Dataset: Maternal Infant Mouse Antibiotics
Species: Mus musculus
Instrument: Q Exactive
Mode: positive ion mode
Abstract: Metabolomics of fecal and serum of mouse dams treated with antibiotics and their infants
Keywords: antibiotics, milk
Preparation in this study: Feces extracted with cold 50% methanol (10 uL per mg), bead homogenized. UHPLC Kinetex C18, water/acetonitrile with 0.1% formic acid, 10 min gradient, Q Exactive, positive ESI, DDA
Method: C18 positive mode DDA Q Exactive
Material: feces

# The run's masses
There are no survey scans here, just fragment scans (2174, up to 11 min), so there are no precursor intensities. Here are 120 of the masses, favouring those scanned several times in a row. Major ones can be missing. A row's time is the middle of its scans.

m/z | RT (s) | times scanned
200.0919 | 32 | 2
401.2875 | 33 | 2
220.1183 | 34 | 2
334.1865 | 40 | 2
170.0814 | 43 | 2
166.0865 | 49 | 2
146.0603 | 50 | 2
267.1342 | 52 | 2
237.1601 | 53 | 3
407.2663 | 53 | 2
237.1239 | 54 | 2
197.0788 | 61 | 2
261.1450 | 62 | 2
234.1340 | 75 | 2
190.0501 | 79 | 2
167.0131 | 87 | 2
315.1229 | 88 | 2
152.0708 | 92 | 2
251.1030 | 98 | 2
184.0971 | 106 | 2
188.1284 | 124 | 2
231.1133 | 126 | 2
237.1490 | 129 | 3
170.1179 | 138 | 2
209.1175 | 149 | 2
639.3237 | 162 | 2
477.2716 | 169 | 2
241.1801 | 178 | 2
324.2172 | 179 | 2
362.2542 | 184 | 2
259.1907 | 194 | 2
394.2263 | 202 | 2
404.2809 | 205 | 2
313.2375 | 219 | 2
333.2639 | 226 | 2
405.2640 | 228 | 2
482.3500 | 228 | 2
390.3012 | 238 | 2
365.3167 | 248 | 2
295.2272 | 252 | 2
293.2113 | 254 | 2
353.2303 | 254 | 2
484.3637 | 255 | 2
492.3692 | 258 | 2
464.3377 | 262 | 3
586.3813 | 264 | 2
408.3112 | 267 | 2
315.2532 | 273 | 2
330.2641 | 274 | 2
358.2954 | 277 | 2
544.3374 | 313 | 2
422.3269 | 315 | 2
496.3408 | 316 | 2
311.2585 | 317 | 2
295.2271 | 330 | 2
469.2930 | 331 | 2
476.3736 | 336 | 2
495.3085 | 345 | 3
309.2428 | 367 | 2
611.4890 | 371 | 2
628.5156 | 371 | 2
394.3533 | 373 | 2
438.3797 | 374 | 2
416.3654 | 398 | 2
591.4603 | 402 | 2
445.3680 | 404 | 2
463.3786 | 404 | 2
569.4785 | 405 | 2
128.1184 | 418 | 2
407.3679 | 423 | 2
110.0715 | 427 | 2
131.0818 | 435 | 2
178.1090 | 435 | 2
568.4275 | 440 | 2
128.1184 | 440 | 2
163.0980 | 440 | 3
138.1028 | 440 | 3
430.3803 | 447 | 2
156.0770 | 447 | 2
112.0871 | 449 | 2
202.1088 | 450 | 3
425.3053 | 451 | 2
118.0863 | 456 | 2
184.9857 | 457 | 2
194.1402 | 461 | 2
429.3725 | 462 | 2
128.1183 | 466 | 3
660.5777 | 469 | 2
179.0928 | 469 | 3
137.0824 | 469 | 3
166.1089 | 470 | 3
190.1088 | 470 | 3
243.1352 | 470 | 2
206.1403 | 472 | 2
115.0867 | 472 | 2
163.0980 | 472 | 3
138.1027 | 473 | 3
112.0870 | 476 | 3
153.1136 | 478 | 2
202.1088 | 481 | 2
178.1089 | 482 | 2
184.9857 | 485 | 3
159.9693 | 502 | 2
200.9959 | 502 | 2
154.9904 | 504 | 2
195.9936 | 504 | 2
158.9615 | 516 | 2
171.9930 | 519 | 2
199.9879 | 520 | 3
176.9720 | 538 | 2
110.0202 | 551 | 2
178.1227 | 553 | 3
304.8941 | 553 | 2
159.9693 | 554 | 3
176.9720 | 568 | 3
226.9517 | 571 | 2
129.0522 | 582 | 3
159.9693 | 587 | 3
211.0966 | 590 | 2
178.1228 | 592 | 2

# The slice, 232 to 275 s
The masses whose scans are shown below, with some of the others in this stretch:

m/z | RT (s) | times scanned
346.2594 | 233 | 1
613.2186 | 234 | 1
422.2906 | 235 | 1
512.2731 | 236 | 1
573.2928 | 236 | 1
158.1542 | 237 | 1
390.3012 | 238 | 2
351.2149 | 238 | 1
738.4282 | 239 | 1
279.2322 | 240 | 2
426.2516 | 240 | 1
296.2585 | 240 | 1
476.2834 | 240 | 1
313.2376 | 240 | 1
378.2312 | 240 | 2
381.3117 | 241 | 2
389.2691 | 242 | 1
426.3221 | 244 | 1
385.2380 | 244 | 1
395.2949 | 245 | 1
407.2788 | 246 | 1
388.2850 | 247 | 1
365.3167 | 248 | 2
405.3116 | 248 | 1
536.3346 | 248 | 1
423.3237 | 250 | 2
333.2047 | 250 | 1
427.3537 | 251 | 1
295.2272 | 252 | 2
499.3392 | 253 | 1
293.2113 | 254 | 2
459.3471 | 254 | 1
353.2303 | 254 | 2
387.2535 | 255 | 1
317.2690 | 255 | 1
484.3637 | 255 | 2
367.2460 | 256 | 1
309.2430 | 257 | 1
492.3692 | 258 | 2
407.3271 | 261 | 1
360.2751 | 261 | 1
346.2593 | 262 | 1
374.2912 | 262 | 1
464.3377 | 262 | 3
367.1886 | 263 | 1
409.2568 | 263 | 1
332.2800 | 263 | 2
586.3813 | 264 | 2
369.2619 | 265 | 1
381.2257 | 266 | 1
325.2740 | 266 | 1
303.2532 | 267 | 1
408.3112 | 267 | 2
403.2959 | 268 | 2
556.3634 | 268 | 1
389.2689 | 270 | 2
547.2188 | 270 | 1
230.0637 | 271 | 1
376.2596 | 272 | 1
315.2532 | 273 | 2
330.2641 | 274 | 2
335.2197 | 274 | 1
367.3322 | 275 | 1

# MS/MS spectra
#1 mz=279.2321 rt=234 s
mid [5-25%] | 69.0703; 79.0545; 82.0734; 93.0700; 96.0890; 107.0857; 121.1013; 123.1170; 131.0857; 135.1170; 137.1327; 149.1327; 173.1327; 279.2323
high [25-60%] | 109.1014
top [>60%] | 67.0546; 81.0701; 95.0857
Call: Composition C18H31O2+; not identified further. Confidence 1.00.
Peaks: 279.2323 precursor; 149.1327 C11H17+ (loss of C7H14O2); 137.1327 C10H17+ (loss of C8H14O2); 131.0857 C10H11+; 123.1170 C9H15+ (loss of C9H16O2); 109.1014 C8H13+ (loss of C10H18O2); 107.0857 C8H11+ (loss of C10H20O2); 95.0857 C7H11+ (loss of C11H20O2); 93.0700 C7H9+ (loss of C11H22O2); 81.0701 C6H9+ (loss of C12H22O2); 79.0545 C6H7+; 69.0703 C5H9+; 67.0546 C5H7+

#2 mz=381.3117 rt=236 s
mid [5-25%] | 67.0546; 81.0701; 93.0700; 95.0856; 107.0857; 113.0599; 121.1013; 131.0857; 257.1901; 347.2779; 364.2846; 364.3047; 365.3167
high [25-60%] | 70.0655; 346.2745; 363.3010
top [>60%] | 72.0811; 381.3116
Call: Likely formula C22H40N2O3 ([M+H]+, ion C22H41N2O3+). Confidence 0.88.
Ranked candidates for C22H40N2O3 [M+H]+: CCCCCC(O)C=CC1CCC(=O)C1CCCCC(=O)NCCCCN (in silico) (10%); none of these (90%)
Peaks: 381.3116 precursor; 364.2846 C22H38NO3+ (loss of NH3); 363.3010 C22H39N2O2+ (loss of H2O); 346.2745 C22H36NO2+ (loss of H2O + NH3); 131.0857 C10H11+; 113.0599 C6H9O2+; 107.0857 C8H11+; 95.0856 C7H11+; 93.0700 C7H9+; 81.0701 C6H9+; 72.0811 C4H10N+; 70.0655 C4H8N+; 67.0546 C5H7+

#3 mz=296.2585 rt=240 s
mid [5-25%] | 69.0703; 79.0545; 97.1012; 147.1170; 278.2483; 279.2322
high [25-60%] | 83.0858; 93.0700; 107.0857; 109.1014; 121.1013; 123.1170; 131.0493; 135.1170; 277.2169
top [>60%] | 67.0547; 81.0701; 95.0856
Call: Composition C18H34NO2+; not identified further. Confidence 1.00.
Peaks: 279.2322 C18H31O2+ (loss of NH3); 278.2483 C18H32NO+ (loss of H2O); 147.1170 C11H15+; 123.1170 C9H15+ (loss of C9H19NO2); 109.1014 C8H13+ (loss of C10H21NO2); 107.0857 C8H11+ (loss of C10H23NO2); 97.1012 C7H13+ (loss of C11H21NO2); 95.0856 C7H11+; 93.0700 C7H9+; 83.0858 C6H11+; 81.0701 C6H9+; 79.0545 C6H7+; 69.0703 C5H9+; 67.0547 C5H7+

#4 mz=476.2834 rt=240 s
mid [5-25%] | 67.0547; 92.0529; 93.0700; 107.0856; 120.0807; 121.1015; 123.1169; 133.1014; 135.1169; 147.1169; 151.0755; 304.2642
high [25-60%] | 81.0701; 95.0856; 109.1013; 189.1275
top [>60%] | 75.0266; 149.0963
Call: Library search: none. Ranked ion formulas (unconfirmed): C27H42NO4S+ 0.88. If right, neutral C27H41NO4S, [M+H]+. Under C27H42NO4S+: fragment formulas: 304.2642 C20H34NO+, 189.1275 C13H17O+, 151.0755 C9H11O2+, 149.0963 C10H13O+, 147.1169 C11H15+, 123.1169 C9H15+, 120.0807 C8H10N+, 109.1013 C8H13+, 107.0856 C8H11+, 95.0856 C7H11+, 93.0700 C7H9+, 92.0529 C3H10NS+, 81.0701 C6H9+, 75.0266 C3H7S+, 67.0547 C5H7+.

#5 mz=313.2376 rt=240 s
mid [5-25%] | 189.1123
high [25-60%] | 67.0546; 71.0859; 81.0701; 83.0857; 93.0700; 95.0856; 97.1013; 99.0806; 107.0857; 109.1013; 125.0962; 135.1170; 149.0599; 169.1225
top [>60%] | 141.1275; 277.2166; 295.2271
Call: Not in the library, but it fragments like FA 18:2;O offset by +15.9949 = +O. Formula C18H32O4, [M+H]+. Treat the relationship as a lead only.
Peaks: 295.2271 C18H31O3+ (loss of H2O); 277.2166 C18H29O2+ (loss of 2 H2O); 189.1123 C9H17O4+ (loss of C9H16); 169.1225 C10H17O2+ (loss of C8H16O2); 125.0962 C8H13O+ (loss of C10H20O3); 109.1013 C8H13+; 107.0857 C8H11+; 99.0806 C6H11O+; 97.1013 C7H13+; 95.0856 C7H11+; 93.0700 C7H9+; 83.0857 C6H11+; 81.0701 C6H9+; 71.0859 C5H11+; 67.0546 C5H7+

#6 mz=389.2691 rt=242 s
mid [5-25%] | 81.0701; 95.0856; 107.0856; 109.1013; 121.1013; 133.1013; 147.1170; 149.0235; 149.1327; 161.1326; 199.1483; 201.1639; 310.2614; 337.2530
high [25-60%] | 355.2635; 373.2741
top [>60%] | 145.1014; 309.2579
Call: Level 3: related to the [M+H]+ ion of 12-Ketolithocholic acid, CC(CCC(=O)O)C1CCC2C3CCC4CC(O)CCC4(C)C3CC(=O)C12C, with -H2 (-2.0157 Da). Ion C24H37O4+, neutral C24H36O4. Most simply two fewer hydrogens (one more ring or double bond), position undetermined.
Peaks: 309.2579 C23H33+ (loss of CH4O4); 201.1639 C15H21+ (loss of C9H16O4); 199.1483 C15H19+ (loss of C9H18O4); 161.1326 C12H17+; 149.1327 C11H17+; 147.1170 C11H15+; 145.1014 C11H13+; 109.1013 C8H13+; 107.0856 C8H11+; 95.0856 C7H11+; 81.0701 C6H9+

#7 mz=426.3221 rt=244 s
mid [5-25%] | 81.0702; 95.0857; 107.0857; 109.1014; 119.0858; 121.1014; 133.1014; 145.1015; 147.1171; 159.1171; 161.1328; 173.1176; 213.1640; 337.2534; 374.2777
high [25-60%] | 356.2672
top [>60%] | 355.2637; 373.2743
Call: Composition C24H44NO5+; not identified further. Confidence 1.00. Class: Steroids and steroid derivatives.
Peaks: 373.2743 C24H37O3+ (loss of 2 H2O + NH3); 355.2637 C24H35O2+; 337.2534 C24H33O+; 213.1640 C16H21+; 173.1176 C9H17O3+; 161.1328 C12H17+; 159.1171 C12H15+; 147.1171 C11H15+; 145.1015 C11H13+; 119.0858 C9H11+; 109.1014 C8H13+; 107.0857 C8H11+; 95.0857 C7H11+; 81.0702 C6H9+

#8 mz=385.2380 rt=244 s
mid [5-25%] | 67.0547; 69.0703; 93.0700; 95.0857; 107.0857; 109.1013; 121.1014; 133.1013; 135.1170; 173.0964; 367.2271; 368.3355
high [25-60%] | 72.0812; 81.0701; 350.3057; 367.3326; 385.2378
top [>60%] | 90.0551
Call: Best ion formula, uncertain: C24H33O4+.

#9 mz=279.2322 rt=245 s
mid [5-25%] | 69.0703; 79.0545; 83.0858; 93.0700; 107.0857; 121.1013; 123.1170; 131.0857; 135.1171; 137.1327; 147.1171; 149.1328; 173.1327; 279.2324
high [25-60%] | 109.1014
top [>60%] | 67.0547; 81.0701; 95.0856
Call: Composition C18H31O2+; not identified further. Confidence 1.00.
Peaks: 279.2324 precursor; 149.1328 C11H17+ (loss of C7H14O2); 147.1171 C11H15+ (loss of C7H16O2); 137.1327 C10H17+ (loss of C8H14O2); 131.0857 C10H11+; 123.1170 C9H15+ (loss of C9H16O2); 109.1014 C8H13+ (loss of C10H18O2); 107.0857 C8H11+ (loss of C10H20O2); 95.0856 C7H11+ (loss of C11H20O2); 93.0700 C7H9+ (loss of C11H22O2); 83.0858 C6H11+ (loss of C12H20O2); 81.0701 C6H9+ (loss of C12H22O2); 79.0545 C6H7+; 69.0703 C5H9+; 67.0547 C5H7+

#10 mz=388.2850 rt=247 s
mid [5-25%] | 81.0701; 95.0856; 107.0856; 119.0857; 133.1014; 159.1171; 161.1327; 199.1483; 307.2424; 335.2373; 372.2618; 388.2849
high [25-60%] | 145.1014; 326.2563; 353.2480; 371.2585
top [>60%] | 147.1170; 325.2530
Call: Composition C24H38NO3+; not identified further. Confidence 1.00.
Peaks: 388.2849 precursor; 371.2585 C24H35O3+ (loss of NH3); 353.2480 C24H33O2+ (loss of H2O + NH3); 335.2373 C24H31O+ (loss of 2 H2O + NH3); 325.2530 C23H33O+ (loss of CH5NO2); 307.2424 C23H31+; 199.1483 C15H19+ (loss of C9H19NO3); 161.1327 C12H17+; 159.1171 C12H15+; 147.1170 C11H15+; 145.1014 C11H13+; 119.0857 C9H11+; 107.0856 C8H11+; 95.0856 C7H11+; 81.0701 C6H9+

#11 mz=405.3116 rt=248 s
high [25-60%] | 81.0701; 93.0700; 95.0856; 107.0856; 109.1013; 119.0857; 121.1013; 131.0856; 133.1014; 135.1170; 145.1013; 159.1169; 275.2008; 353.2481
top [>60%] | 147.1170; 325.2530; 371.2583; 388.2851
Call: Best ion formula, uncertain: C24H41N2O3+. Confidence 0.78.
Peaks: 388.2851 C24H38NO3+ (loss of NH3); 325.2530 C23H33O+; 275.2008 C18H27O2+ (loss of C6H14N2O); 159.1169 C12H15+; 147.1170 C11H15+; 145.1013 C11H13+; 131.0856 C10H11+; 119.0857 C9H11+; 109.1013 C8H13+; 107.0856 C8H11+; 95.0856 C7H11+; 93.0700 C7H9+; 81.0701 C6H9+

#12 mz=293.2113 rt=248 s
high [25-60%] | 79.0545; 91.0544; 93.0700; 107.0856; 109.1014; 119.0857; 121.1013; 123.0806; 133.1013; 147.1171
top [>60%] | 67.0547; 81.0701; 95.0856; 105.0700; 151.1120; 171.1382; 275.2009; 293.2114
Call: Composition C18H29O3+; not identified further. Confidence 1.00.
Peaks: 293.2114 precursor; 275.2009 C18H27O2+ (loss of H2O); 171.1382 C10H19O2+ (loss of C8H10O); 151.1120 C10H15O+ (loss of C8H14O2); 147.1171 C11H15+ (loss of C7H14O3); 123.0806 C8H11O+ (loss of C10H18O2); 119.0857 C9H11+ (loss of C9H18O3); 109.1014 C8H13+ (loss of C10H16O3); 107.0856 C8H11+ (loss of C10H18O3); 105.0700 C8H9+ (loss of C10H20O3); 95.0856 C7H11+ (loss of C11H18O3); 93.0700 C7H9+; 91.0544 C7H7+; 81.0701 C6H9+; 79.0545 C6H7+; 67.0547 C5H7+

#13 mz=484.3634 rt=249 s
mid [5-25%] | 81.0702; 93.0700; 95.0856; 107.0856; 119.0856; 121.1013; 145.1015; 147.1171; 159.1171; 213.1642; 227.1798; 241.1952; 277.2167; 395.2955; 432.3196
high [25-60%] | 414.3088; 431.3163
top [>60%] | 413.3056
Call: Level 3: related to the [M+NH4]+ ion of trihydroxycholestanoic acid, CC(CCCC(C)C1CCC2C3C(O)CC4CC(O)CCC4(C)C3CC(O)C12C)C(=O)O, with +O (+15.9949 Da). That gives C27H46O6 ([M+NH4]+). Probably an extra oxygen (hydroxylated or oxidized form); the site is not known. The link is tentative.
Peaks: 431.3163 C27H43O4+ (loss of 2 H2O + NH3); 413.3056 C27H41O3+; 395.2955 C27H39O2+; 241.1952 C18H25+; 227.1798 C17H23+; 213.1642 C16H21+; 159.1171 C12H15+; 147.1171 C11H15+; 145.1015 C11H13+; 119.0856 C9H11+; 107.0856 C8H11+; 95.0856 C7H11+; 93.0700 C7H9+; 81.0702 C6H9+

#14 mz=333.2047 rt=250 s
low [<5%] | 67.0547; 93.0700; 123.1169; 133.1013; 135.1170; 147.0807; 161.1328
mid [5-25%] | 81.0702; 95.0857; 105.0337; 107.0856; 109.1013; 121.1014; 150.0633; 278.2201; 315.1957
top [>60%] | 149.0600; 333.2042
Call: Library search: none. Formula: undetermined. Small ions: 109.1013 C8H13+, 107.0856 C8H11+, 95.0857 C7H11+, 81.0702 C6H9+.

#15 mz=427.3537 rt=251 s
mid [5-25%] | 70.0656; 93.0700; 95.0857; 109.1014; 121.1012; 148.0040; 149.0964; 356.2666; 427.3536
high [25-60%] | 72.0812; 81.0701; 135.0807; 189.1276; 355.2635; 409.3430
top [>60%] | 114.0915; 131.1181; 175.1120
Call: Best ion formula, uncertain: C24H47N2O4+. Confidence 0.55.
Ranked candidates for C24H46N2O4 [M+H]+: CC(=O)NCCCCNC(=O)CCCCCCCCCCCCCCCCC(=O)O (in silico) (20%); none of these (80%)
Peaks: 427.3536 precursor; 409.3430 C24H45N2O3+ (loss of H2O); 189.1276 C13H17O+; 175.1120 C12H15O+; 149.0964 C10H13O+; 135.0807 C9H11O+; 131.1181 C6H15N2O+; 114.0915 C6H12NO+; 109.1014 C8H13+; 95.0857 C7H11+; 93.0700 C7H9+; 81.0701 C6H9+; 72.0812 C4H10N+; 70.0656 C4H8N+

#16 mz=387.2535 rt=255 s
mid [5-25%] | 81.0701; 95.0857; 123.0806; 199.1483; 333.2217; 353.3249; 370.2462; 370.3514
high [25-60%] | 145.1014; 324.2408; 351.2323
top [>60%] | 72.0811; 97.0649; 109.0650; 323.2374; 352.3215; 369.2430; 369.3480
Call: Likely formula C24H34O4 ([M+H]+, ion C24H35O4+). Confidence 0.92.
Ranked candidates for C24H34O4 [M+H]+: 3,12-Dioxochol-4-en-24-oic Acid, CC(CCC(=O)O)C1CCC2C3CCC4=CC(=O)CCC4(C)C3CC(=O)C12C (39%); none of these (61%)
Peaks: 369.2430 C24H33O3+ (loss of H2O); 351.2323 C24H31O2+ (loss of 2 H2O); 333.2217 C24H29O+ (loss of 3 H2O); 323.2374 C23H31O+ (loss of CH2O2 + H2O); 199.1483 C15H19+ (loss of C9H16O4); 145.1014 C11H13+; 123.0806 C8H11O+; 109.0650 C7H9O+; 97.0649 C6H9O+; 95.0857 C7H11+; 81.0701 C6H9+

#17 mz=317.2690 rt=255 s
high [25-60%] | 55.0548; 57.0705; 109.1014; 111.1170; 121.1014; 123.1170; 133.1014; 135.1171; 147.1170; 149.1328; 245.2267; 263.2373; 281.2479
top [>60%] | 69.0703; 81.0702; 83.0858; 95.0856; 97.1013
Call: Likely formula C18H36O4 ([M+H]+, ion C18H37O4+). Confidence 0.96.
Peaks: 281.2479 C18H33O2+ (loss of 2 H2O); 263.2373 C18H31O+ (loss of 3 H2O); 245.2267 C18H29+; 149.1328 C11H17+; 147.1170 C11H15+; 123.1170 C9H15+; 111.1170 C8H15+; 109.1014 C8H13+; 97.1013 C7H13+; 95.0856 C7H11+; 83.0858 C6H11+; 81.0702 C6H9+; 69.0703 C5H9+; 57.0705 C4H9+; 55.0548 C4H7+

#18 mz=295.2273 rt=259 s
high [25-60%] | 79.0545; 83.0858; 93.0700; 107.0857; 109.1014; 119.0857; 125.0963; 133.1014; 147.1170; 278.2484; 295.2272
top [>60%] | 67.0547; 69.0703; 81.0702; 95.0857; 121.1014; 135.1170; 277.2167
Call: Composition C18H31O3+; not identified further. Confidence 1.00.
Peaks: 295.2272 precursor; 277.2167 C18H29O2+ (loss of H2O); 147.1170 C11H15+ (loss of C7H16O3); 125.0963 C8H13O+ (loss of C10H18O2); 119.0857 C9H11+ (loss of C9H20O3); 109.1014 C8H13+ (loss of C10H18O3); 107.0857 C8H11+ (loss of C10H20O3); 95.0857 C7H11+; 93.0700 C7H9+; 83.0858 C6H11+; 81.0702 C6H9+; 79.0545 C6H7+; 69.0703 C5H9+; 67.0547 C5H7+

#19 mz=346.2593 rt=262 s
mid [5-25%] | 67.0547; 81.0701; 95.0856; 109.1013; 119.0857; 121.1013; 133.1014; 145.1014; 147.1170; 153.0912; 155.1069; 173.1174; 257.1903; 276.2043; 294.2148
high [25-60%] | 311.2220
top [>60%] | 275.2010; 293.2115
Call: Tentatively the lipid FA 18:2;O3 (C18H32O5, [M+NH4]+). Confidence 0.69.
Peaks: 311.2220 C18H31O4+ (loss of H2O + NH3); 293.2115 C18H29O3+ (loss of 2 H2O + NH3); 275.2010 C18H27O2+; 257.1903 C18H25O+; 173.1174 C9H17O3+ (loss of C9H19NO2); 155.1069 C9H15O2+ (loss of C9H21NO3); 153.0912 C9H13O2+; 147.1170 C11H15+; 145.1014 C11H13+; 119.0857 C9H11+; 109.1013 C8H13+; 95.0856 C7H11+; 81.0701 C6H9+; 67.0547 C5H7+

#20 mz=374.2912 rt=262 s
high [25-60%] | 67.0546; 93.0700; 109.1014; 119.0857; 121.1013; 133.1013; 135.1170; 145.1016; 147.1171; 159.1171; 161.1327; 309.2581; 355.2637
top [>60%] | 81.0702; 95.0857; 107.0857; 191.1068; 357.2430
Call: Best ion formula, uncertain: C20H40NO5+. Confidence 0.53.
Peaks: 191.1068 C12H15O2+; 161.1327 C12H17+; 159.1171 C12H15+; 147.1171 C11H15+; 145.1016 C11H13+; 119.0857 C9H11+; 109.1014 C8H13+; 107.0857 C8H11+; 95.0857 C7H11+; 93.0700 C7H9+; 81.0702 C6H9+; 67.0546 C5H7+

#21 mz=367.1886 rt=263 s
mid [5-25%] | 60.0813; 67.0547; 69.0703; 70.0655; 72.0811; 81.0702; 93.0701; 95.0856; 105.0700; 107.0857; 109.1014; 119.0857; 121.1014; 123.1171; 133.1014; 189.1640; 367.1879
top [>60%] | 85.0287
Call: Appears at about the same time as scan 19, and the two masses fit one molecule, C18H32O5, as [M+NH4]+ there and [M+K]+ here. Going by this scan only: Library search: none. Formula: undetermined. Small ions: 123.1171 C9H15+, 119.0857 C9H11+, 109.1014 C8H13+, 107.0857 C8H11+, 105.0700 C8H9+, 95.0856 C7H11+, 93.0701 C7H9+, 85.0287 C4H5O2+, 81.0702 C6H9+, 72.0811 C4H10N+, 70.0655 C4H8N+, 69.0703 C5H9+, 67.0547 C5H7+, 60.0813 C3H10N+.

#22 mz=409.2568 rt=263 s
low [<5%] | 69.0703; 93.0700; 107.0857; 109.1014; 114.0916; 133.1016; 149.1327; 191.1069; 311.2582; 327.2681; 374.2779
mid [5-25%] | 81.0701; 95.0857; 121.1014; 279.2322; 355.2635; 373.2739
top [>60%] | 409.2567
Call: Likely formula C21H38O6 ([M+Na]+, ion C21H38NaO6+). Another ion of the same compound would help confirm this. Confidence 0.91.
Peaks: 409.2567 precursor; 311.2582 C19H35O3+ (loss of C2H3NaO3); 279.2322 C18H31O2+ (loss of C3H7NaO4); 191.1069 C12H15O2+; 149.1327 C11H17+; 109.1014 C8H13+; 107.0857 C8H11+; 95.0857 C7H11+; 93.0700 C7H9+; 81.0701 C6H9+; 69.0703 C5H9+

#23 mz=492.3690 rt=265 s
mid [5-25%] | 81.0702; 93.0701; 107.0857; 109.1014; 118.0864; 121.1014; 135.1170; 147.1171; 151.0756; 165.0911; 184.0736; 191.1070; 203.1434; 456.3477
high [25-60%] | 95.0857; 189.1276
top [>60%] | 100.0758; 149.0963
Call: Composition C29H50NO5+; not identified further. Confidence 0.99.
Peaks: 456.3477 C29H46NO3+ (loss of 2 H2O); 203.1434 C14H19O+; 191.1070 C12H15O2+; 189.1276 C13H17O+; 165.0911 C10H13O2+; 151.0756 C9H11O2+; 149.0963 C10H13O+; 147.1171 C11H15+; 118.0864 C5H12NO2+; 109.1014 C8H13+; 107.0857 C8H11+; 100.0758 C5H10NO+; 95.0857 C7H11+; 93.0701 C7H9+; 81.0702 C6H9+

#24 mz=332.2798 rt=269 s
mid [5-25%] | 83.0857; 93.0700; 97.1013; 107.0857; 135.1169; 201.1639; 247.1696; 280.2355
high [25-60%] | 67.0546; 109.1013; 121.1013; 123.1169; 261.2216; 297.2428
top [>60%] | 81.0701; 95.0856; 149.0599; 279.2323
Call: Likely formula C18H34O4 ([M+NH4]+, ion C18H38NO4+). Confidence 0.95.
Peaks: 297.2428 C18H33O3+ (loss of H2O + NH3); 279.2323 C18H31O2+ (loss of 2 H2O + NH3); 261.2216 C18H29O+; 201.1639 C15H21+; 123.1169 C9H15+; 109.1013 C8H13+; 107.0857 C8H11+; 97.1013 C7H13+; 95.0856 C7H11+; 93.0700 C7H9+; 83.0857 C6H11+; 81.0701 C6H9+; 67.0546 C5H7+

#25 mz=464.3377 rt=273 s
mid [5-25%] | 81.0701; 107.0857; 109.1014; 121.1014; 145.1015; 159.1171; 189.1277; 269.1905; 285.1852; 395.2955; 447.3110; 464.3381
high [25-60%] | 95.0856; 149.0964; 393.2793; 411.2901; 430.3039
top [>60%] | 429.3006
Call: Best ion formula, uncertain: C27H46NO5+. Confidence 0.60.
Peaks: 464.3381 precursor; 447.3110 C27H43O5+ (loss of NH3); 429.3006 C27H41O4+ (loss of H2O + NH3); 411.2901 C27H39O3+ (loss of 2 H2O + NH3); 393.2793 C27H37O2+; 189.1277 C13H17O+; 159.1171 C12H15+; 149.0964 C10H13O+; 145.1015 C11H13+; 109.1014 C8H13+; 107.0857 C8H11+; 95.0856 C7H11+; 81.0701 C6H9+

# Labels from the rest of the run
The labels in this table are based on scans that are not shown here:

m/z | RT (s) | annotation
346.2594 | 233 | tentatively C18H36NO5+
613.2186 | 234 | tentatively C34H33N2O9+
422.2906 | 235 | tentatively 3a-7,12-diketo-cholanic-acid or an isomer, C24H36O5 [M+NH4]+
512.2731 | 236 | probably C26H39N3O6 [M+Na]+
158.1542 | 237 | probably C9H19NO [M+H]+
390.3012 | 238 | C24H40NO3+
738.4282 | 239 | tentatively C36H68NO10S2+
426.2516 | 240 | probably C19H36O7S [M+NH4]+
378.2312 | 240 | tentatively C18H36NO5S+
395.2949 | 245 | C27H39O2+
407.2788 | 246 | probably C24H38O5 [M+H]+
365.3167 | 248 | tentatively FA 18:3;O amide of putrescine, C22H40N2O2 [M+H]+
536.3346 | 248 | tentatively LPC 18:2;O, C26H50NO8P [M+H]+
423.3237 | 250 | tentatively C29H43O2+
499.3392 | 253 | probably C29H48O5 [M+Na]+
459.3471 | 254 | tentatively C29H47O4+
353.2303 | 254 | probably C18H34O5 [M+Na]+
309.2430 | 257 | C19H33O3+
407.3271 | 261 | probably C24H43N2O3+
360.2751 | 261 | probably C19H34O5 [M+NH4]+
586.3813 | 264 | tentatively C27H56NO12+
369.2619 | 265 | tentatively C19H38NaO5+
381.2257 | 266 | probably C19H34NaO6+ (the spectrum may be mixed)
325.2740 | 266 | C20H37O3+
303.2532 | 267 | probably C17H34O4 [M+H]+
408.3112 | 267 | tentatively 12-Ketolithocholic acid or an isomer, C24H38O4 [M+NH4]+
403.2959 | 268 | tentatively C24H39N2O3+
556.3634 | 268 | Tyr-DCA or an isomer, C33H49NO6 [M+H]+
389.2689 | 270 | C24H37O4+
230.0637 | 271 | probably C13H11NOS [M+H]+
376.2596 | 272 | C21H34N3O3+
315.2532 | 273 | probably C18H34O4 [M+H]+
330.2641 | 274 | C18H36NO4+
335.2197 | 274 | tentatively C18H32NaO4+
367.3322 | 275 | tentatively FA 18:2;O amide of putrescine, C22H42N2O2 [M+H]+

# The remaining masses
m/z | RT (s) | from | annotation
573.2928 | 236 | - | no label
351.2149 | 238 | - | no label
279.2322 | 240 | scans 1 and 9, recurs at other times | C18H31O2+ (perhaps background, or a peak's tail)
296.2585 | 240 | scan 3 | C18H34NO2+
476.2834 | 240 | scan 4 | no label
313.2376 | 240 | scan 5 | probably C18H32O4 [M+H]+
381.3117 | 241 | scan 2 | probably C22H40N2O3 [M+H]+
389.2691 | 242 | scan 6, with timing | probably [M+H-H2O]+ of the molecule that gives 407.2788 (C24H38O5)
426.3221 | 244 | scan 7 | C24H44NO5+
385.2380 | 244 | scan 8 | tentatively C24H33O4+
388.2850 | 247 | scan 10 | C24H38NO3+
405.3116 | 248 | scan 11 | tentatively C24H41N2O3+
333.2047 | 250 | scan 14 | no label
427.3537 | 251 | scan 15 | tentatively C24H47N2O4+
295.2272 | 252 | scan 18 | C18H31O3+
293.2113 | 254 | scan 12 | C18H29O3+
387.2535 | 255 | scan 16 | probably C24H34O4 [M+H]+
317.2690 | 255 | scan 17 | probably C18H36O4 [M+H]+
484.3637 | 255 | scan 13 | probably C27H46O6 [M+NH4]+
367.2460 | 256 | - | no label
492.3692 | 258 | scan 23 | C29H50NO5+
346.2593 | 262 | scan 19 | tentatively FA 18:2;O3, C18H32O5 [M+NH4]+
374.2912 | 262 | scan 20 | tentatively C20H40NO5+
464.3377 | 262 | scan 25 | tentatively C27H46NO5+
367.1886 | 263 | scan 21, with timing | probably [M+K]+ of the molecule that gives 346.2593 (tentatively FA 18:2;O3)
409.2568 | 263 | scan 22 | probably C21H38O6 [M+Na]+
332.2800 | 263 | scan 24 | probably C18H34O4 [M+NH4]+
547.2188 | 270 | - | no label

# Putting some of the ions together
- At 246 s, 2 masses probably come from one molecule, C24H38O5: 407.2788 [M+H]+ and 389.2691 [M+H-H2O]+.
- At 262 s, 2 masses probably come from one molecule, tentatively FA 18:2;O3 (C18H32O5): 346.2593 [M+NH4]+ and 367.1886 [M+K]+.